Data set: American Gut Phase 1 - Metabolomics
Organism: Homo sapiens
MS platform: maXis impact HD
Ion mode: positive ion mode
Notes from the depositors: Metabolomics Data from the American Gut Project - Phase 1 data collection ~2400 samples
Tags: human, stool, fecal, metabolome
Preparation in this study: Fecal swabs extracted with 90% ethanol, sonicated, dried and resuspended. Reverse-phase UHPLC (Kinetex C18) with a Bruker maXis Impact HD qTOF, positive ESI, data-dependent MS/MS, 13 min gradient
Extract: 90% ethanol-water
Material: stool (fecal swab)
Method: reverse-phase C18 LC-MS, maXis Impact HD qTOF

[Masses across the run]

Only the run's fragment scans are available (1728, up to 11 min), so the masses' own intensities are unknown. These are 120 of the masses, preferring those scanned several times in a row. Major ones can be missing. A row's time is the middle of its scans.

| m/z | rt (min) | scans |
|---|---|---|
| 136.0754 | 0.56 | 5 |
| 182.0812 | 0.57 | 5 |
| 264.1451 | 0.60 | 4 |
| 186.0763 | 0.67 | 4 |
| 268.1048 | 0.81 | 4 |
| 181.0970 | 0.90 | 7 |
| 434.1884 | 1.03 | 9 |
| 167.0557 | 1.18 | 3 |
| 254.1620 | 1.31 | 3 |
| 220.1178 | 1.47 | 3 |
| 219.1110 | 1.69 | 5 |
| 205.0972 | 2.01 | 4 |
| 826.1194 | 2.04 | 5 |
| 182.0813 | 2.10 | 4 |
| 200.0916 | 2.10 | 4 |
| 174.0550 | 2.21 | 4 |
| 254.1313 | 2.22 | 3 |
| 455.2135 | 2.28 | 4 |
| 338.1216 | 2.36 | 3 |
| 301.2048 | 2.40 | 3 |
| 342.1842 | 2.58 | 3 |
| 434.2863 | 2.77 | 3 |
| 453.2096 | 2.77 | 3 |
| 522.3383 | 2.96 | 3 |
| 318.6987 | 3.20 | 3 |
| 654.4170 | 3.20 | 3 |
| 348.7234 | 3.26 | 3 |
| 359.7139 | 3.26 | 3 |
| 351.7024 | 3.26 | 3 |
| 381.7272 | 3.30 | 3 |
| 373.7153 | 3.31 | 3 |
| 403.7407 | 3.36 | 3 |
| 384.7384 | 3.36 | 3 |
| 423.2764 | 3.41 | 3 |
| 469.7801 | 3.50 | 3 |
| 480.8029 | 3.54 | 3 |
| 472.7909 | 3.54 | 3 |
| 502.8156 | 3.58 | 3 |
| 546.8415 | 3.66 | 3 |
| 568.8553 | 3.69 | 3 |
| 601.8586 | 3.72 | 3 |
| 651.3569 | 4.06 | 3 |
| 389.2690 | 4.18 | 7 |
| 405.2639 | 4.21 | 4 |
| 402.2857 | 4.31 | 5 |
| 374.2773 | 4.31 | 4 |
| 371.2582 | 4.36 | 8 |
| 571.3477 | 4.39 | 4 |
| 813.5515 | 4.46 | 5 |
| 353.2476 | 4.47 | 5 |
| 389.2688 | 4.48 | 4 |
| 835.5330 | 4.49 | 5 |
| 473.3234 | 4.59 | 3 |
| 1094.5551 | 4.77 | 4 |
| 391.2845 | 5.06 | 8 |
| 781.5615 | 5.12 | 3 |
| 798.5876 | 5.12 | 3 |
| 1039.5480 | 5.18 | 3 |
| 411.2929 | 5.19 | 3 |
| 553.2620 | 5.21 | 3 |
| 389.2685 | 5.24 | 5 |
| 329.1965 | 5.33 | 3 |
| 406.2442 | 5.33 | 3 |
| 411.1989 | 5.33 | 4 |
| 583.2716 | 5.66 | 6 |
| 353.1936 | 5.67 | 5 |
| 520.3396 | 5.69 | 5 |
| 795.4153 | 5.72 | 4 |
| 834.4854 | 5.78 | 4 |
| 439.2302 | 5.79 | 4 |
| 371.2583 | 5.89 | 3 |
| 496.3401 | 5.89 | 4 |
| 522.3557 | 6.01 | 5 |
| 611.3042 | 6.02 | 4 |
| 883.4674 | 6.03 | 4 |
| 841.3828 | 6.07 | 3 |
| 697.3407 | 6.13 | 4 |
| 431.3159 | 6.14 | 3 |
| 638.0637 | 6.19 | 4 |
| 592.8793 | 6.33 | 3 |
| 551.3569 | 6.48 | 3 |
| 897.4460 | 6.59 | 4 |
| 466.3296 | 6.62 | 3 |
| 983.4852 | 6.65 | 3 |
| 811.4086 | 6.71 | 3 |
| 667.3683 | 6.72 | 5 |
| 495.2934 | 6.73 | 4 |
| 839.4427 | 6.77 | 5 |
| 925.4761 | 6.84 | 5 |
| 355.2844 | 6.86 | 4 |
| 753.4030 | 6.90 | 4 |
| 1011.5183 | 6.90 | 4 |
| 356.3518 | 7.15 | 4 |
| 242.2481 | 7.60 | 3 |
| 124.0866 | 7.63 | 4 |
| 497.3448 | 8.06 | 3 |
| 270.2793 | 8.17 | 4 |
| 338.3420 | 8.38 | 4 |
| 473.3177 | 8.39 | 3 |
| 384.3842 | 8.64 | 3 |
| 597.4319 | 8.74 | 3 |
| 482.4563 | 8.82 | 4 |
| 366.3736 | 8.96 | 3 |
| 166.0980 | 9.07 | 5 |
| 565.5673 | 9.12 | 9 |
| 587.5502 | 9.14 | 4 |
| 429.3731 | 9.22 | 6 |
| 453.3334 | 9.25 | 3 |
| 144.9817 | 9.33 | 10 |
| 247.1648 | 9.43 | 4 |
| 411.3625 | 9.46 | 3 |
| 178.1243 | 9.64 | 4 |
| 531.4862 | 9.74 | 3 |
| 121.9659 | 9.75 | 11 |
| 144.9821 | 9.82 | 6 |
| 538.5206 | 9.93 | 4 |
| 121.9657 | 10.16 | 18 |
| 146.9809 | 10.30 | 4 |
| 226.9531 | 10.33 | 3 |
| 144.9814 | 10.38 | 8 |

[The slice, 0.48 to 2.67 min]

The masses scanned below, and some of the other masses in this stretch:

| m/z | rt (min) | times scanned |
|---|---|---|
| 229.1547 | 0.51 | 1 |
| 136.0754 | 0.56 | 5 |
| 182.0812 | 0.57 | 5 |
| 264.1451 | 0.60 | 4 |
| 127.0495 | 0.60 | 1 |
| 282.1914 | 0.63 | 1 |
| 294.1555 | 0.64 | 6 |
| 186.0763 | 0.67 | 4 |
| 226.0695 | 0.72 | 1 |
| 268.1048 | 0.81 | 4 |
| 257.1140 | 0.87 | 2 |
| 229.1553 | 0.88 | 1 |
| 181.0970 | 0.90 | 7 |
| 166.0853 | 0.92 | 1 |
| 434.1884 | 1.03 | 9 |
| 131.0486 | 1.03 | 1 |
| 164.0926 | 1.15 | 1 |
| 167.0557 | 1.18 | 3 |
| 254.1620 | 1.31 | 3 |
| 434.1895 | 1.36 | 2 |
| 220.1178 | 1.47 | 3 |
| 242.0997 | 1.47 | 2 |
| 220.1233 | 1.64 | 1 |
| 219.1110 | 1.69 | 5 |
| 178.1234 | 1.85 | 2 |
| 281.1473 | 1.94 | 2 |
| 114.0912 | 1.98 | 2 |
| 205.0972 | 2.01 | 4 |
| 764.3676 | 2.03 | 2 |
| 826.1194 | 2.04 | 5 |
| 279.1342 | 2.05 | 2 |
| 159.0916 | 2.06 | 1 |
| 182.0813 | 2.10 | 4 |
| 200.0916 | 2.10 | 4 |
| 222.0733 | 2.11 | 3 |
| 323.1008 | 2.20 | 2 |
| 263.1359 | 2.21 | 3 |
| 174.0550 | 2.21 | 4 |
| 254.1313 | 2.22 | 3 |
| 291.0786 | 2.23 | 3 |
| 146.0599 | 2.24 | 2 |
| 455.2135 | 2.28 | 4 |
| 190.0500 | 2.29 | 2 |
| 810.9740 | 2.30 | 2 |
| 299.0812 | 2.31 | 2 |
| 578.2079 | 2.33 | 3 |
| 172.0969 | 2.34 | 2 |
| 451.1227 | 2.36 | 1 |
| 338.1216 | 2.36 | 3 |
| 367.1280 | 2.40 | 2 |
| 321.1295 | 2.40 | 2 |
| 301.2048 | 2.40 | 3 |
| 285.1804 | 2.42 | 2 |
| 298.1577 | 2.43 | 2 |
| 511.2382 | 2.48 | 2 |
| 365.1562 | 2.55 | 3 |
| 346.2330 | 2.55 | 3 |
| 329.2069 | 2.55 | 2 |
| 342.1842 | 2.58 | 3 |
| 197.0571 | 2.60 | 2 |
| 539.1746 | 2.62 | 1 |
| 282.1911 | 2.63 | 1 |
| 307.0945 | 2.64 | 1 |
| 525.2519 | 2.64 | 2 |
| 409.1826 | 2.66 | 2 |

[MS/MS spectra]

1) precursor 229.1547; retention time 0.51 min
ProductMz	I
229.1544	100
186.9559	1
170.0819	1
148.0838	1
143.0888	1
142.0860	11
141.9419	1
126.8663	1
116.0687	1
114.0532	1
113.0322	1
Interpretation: Precursor loses C3H9N to 170.0819. [M+H]+ of C11H20N2O3; best candidate, uncertain: Tmap, CC(C(=O)N1CCCC1C(=O)[O-])[N+](C)(C)C. A better scan would help confirm this. Estimated probability 0.67.
Chance of each structure for C11H20N2O3 [M+H]+:
- Tmap, CC(C(=O)N1CCCC1C(=O)[O-])[N+](C)(C)C 67%
- something else 33%

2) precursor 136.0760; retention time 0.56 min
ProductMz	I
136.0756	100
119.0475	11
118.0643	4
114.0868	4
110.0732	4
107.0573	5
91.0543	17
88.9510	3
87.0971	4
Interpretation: Precursor loses H2O to 118.0643, CH3NO to 91.0543. Ion formula C8H10NO+; adduct and structure open. A better scan would help confirm this.

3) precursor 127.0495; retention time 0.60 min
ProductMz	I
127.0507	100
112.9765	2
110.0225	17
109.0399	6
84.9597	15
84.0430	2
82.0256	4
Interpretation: Precursor loses NH3 to 110.0225, H2O to 109.0399, HNCO to 84.0430. Tentative composition C5H7N2O2+. A better scan would help confirm this.

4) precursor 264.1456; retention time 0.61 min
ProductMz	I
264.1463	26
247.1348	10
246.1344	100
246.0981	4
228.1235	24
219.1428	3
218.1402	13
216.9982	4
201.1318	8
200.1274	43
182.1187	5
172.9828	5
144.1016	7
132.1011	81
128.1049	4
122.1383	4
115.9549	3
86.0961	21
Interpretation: Precursor loses H2O to 246.1344, 2 H2O to 228.1235, CH2O2 to 218.1402. Fragments with one fitting formula: 144.1016 C7H14NO2+, 86.0961 C5H12N+. Possible markers: 86.0961 (leucine or isoleucine immonium). No confident formula. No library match.

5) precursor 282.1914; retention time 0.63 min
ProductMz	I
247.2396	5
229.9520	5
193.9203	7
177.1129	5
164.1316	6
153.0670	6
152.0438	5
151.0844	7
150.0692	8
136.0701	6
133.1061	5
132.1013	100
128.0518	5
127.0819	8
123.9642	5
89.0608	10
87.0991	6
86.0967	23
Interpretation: C12H28NO6+; most likely C12H27NO6 as [M+H]+. No structure assigned. A better scan would help confirm this. Estimated probability 0.78.
Chance of each structure for C12H27NO6 [M+H]+:
- OCCOCCOCCOCCN(CCO)CCO 13%
- OCCOCCNCCOCCOCCOCCO 5%
- something else 82%

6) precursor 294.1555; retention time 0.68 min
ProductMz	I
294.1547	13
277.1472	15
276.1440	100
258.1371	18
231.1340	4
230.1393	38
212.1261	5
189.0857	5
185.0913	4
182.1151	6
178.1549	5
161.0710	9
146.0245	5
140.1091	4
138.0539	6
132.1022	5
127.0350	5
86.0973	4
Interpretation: Precursor loses H2O to 276.1440, CH2O2 + H2O to 230.1393. C12H24NO7+; most likely C12H23NO7 as [M+H]+. No structure assigned. Estimated probability 0.80.

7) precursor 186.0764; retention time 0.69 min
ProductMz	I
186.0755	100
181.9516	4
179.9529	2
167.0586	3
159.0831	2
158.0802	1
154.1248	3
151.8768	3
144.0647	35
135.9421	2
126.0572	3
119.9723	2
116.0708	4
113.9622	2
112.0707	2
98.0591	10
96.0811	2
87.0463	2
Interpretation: Precursor loses C2H2O to 144.0647. C8H12NO4+; most likely C8H11NO4 as [M+H]+. No structure assigned. Estimated probability 0.79.

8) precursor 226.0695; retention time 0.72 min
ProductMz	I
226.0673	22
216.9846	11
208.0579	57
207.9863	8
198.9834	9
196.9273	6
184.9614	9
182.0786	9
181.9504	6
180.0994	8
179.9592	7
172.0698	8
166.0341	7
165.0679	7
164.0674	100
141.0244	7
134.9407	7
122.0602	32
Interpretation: Precursor loses H2O to 208.0579. Fragments with one fitting formula: 122.0602 C7H8NO+. Formula candidates: C8H13NNaO5+, score 0.20. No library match.

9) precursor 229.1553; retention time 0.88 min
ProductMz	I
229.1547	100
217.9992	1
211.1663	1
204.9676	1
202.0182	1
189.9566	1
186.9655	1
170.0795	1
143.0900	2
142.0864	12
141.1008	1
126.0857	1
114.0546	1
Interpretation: Tentative composition C11H21N2O3+. The call may need more than this one scan. Estimated probability 0.65.
Chance of each structure for C11H20N2O3 [M+H]+:
- Tmap, CC(C(=O)N1CCCC1C(=O)[O-])[N+](C)(C)C 38%
- something else 62%

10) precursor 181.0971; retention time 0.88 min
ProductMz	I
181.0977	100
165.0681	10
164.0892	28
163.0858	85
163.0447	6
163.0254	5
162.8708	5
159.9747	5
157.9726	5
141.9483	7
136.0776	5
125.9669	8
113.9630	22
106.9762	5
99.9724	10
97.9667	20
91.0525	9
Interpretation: Precursor loses H2O to 163.0858. Tentative composition C9H13N2O2+.

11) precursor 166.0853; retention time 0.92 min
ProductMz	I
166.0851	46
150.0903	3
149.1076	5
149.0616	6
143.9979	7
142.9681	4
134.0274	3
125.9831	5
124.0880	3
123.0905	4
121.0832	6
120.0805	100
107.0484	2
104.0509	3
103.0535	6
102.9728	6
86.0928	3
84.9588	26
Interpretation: Precursor loses CH2O2 to 120.0805. Fragments with one fitting formula: 120.0805 C8H10N+, 103.0535 C8H7+. Possible markers: 120.0805 (phenylalanine immonium). No confident formula. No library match.

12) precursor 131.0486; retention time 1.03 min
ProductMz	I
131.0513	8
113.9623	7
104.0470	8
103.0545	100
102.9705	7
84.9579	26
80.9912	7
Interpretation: Precursor loses CO to 103.0545. Ion formula C9H7O+; adduct and structure open. A better scan would help confirm this. Estimated probability 0.94.

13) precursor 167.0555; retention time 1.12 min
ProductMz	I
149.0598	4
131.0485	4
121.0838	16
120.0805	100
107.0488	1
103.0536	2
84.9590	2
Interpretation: Tentative composition C6H7N4O2+. Some main peaks are unassigned, so the spectrum may be mixed.

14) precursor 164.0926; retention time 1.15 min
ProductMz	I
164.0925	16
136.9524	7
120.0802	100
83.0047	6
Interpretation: Tentative composition C7H10N5+. Some main peaks are unassigned, so the spectrum may be mixed.

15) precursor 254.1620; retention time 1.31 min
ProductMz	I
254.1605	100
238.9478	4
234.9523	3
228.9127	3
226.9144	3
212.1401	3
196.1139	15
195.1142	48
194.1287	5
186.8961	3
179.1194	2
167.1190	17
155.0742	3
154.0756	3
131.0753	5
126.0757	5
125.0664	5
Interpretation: Ion formula C11H20N5O2+; adduct and structure open. A better scan would help confirm this.

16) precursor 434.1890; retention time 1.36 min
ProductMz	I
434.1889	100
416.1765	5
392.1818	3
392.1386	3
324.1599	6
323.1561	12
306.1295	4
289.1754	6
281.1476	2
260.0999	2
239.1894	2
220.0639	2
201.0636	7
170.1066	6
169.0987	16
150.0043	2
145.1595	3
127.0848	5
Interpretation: Precursor loses H2O to 416.1765. No confident formula. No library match.

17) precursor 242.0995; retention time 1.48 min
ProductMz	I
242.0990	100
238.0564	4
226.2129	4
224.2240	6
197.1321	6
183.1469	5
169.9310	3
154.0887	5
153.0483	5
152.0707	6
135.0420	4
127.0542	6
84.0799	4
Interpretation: Ion formula C9H17NNaO5+; adduct and structure open. Another ion of the same compound would help confirm this.

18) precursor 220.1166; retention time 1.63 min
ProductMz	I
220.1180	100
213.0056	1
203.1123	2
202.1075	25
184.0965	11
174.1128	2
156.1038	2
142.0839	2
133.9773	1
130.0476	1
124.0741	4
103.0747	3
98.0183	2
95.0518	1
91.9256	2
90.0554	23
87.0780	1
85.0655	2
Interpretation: Fragments with one fitting formula: 174.1128 C8H16NO3+, 90.0554 C3H8NO2+. No confident formula. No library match.

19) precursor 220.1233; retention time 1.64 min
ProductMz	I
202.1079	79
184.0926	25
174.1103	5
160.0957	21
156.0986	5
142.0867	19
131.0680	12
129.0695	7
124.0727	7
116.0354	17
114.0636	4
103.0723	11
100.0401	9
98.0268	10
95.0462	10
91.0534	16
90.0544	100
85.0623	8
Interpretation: No confident formula. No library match.

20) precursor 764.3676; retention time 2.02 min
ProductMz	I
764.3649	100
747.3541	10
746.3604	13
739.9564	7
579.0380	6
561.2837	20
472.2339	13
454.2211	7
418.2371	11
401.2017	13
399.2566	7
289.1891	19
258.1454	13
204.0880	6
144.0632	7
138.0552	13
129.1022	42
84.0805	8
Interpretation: C31H54N7O15+; most likely C31H53N7O15 as [M+H]+. No structure assigned. Estimated probability 0.79.
Chance of each structure for C31H53N7O15 [M+H]+:
- CC(=O)NC1C(O)OC(CO)C(O)C1OC(C)C(=O)NC(C)C(=O)NC(CCC(=O)NC(CCCCN)C(=O)NC(C)C(=O)NC(C)C(=O)O)C(=O)O 39%
- (NAG)(anMUR)-AqK, CC(=O)NC1C(OC2C3COC(O3)C(N)C2OC(C)C(=O)NC(C)C(=O)NC(CCC(=O)NC(CCCCN)C(=O)O)C(N)=O)OC(CO)C(O)C1O 9%
- something else 52%

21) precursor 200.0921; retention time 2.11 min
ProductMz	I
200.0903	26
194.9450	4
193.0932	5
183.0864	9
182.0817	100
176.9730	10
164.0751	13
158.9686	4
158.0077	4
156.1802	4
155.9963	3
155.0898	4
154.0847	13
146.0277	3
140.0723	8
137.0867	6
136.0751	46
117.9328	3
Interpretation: Precursor loses H2O to 182.0817, CH2O2 + H2O to 136.0751. Tentative composition C9H14NO4+. A better scan would help confirm this. Estimated probability 0.81.

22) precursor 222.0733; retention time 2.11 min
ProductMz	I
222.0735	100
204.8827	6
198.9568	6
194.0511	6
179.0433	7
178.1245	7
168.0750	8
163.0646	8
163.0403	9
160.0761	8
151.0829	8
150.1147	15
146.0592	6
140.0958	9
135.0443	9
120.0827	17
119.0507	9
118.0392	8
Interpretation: Tentative composition C9H13NNaO4+. Another ion of the same compound would help confirm this.

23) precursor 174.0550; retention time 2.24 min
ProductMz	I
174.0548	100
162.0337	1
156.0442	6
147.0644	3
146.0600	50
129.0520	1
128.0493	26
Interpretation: C10H8NO2+; most likely C10H7NO2 as [M+H]+. No structure assigned. Estimated probability 0.99.
Chance of each structure for C10H7NO2 [M+H]+:
- 2-quinolinecarboxylic acid, O=C(O)c1ccc2ccccc2n1 47%
- something else 53%

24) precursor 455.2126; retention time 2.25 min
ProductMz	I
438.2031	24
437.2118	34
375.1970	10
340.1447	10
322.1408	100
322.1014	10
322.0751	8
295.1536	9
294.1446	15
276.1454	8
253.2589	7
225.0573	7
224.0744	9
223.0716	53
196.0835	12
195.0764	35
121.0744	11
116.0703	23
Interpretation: Fragments with one fitting formula: 116.0703 C5H10NO2+. No confident formula. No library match.

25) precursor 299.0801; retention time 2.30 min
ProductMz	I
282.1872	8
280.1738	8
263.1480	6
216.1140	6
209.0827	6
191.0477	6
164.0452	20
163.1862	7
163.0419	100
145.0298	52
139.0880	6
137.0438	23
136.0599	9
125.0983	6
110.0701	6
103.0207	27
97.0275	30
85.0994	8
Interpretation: [M+H]+ of C11H14N4O4S; best candidate, uncertain: 5'-Methylthioinosine, CSCC1OC(n2cnc3c(=O)[nH]cnc32)C(O)C1O. Estimated probability 0.51.
Chance of each structure for C11H14N4O4S [M+H]+:
- 5'-Methylthioinosine, CSCC1OC(n2cnc3c(=O)[nH]cnc32)C(O)C1O 51%
- CSC1OC(Cn2cnc3c(=O)[nH]cnc32)C(O)C1O 16%
- something else 33%

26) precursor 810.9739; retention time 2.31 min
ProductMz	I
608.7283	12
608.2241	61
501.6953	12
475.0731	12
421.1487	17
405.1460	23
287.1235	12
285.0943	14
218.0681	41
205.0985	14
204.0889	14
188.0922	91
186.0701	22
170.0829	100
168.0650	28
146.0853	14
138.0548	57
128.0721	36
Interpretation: Fragments with one fitting formula: 168.0650 C8H10NO3+, 138.0548 C7H8NO2+. No confident formula. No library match.

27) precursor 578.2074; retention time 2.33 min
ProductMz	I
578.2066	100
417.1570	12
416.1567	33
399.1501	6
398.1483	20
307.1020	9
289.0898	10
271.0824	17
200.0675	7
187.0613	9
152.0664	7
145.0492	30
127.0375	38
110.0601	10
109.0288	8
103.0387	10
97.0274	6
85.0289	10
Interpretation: Fragments with one fitting formula: 110.0601 C6H8NO+, 109.0288 C6H5O2+, 103.0387 C4H7O3+, 85.0289 C4H5O2+. No confident formula. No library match.

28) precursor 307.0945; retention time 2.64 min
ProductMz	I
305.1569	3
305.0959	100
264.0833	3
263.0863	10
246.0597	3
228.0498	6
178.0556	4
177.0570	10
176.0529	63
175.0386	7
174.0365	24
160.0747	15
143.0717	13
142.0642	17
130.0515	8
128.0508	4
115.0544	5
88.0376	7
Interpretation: Tentative composition C17H16NaO4+. Another ion of the same compound would help confirm this. Some main peaks are unassigned, so the spectrum may be mixed.

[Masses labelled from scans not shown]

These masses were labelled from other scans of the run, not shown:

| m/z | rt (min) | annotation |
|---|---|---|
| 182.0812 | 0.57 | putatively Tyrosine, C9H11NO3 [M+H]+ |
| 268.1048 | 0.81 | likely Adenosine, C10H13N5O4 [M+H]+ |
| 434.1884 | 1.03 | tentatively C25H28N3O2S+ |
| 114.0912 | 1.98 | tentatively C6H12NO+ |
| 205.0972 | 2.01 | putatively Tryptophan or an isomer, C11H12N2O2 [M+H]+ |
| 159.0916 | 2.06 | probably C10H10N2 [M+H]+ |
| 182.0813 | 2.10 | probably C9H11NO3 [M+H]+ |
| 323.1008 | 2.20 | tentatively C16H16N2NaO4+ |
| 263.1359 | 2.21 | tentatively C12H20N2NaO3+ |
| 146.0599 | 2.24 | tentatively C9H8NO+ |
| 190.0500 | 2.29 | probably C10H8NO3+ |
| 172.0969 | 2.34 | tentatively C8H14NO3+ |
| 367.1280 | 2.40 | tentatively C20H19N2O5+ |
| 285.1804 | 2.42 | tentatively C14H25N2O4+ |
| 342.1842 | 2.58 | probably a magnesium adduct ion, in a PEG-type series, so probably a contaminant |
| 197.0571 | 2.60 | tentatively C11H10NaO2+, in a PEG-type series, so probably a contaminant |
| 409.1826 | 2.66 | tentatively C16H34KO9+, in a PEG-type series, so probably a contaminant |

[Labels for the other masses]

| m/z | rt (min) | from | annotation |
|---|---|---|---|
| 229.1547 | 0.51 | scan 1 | tentatively Tmap, C11H20N2O3 [M+H]+ |
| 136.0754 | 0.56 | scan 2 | probably C8H10NO+ |
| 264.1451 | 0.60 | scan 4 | unknown |
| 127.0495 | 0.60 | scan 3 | tentatively C5H7N2O2+ |
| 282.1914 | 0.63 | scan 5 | probably C12H27NO6 [M+H]+ |
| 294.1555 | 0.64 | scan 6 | probably C12H23NO7 [M+H]+ |
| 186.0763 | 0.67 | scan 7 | probably C8H11NO4 [M+H]+ |
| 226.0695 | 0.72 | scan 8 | unknown |
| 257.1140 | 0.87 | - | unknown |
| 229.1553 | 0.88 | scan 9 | tentatively C11H21N2O3+ |
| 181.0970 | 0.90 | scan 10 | tentatively C9H13N2O2+ |
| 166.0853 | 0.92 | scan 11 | unknown |
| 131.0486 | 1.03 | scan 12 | probably C9H7O+ |
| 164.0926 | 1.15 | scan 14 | tentatively C7H10N5+ (the spectrum may be mixed) |
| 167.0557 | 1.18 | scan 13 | tentatively C6H7N4O2+ (the spectrum may be mixed) |
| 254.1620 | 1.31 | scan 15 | probably C11H20N5O2+ |
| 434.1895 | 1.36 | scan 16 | unknown |
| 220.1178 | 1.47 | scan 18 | unknown |
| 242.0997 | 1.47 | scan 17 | probably C9H17NNaO5+ |
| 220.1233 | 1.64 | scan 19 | unknown |
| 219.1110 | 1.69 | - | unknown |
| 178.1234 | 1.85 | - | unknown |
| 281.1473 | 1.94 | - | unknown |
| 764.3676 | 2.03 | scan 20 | probably C31H53N7O15 [M+H]+ |
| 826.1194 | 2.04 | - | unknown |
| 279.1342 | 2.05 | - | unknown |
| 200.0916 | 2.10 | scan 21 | tentatively C9H14NO4+ |
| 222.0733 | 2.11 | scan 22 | tentatively C9H13NNaO4+ |
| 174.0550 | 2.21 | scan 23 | probably C10H7NO2 [M+H]+ |
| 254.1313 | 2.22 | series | probably a PEG-type polymer or detergent, one of a series with steps of C2H4O |
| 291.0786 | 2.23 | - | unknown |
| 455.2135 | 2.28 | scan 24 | unknown |
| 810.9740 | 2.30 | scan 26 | unknown |
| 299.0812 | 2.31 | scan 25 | tentatively 5'-Methylthioinosine, C11H14N4O4S [M+H]+ |
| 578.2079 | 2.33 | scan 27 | unknown |
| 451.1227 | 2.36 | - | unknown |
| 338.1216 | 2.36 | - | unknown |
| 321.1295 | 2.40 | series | probably a PEG-type polymer or detergent, one of a series with steps of C2H4O |
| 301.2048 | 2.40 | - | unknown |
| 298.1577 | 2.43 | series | probably a PEG-type polymer or detergent, one of a series with steps of C2H4O |
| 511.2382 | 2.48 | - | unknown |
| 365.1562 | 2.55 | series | probably a PEG-type polymer or detergent, one of a series with steps of C2H4O |
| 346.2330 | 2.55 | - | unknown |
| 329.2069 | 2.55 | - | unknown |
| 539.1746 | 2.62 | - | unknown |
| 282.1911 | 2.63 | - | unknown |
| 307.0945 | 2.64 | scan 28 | tentatively C17H16NaO4+ (the spectrum may be mixed) |
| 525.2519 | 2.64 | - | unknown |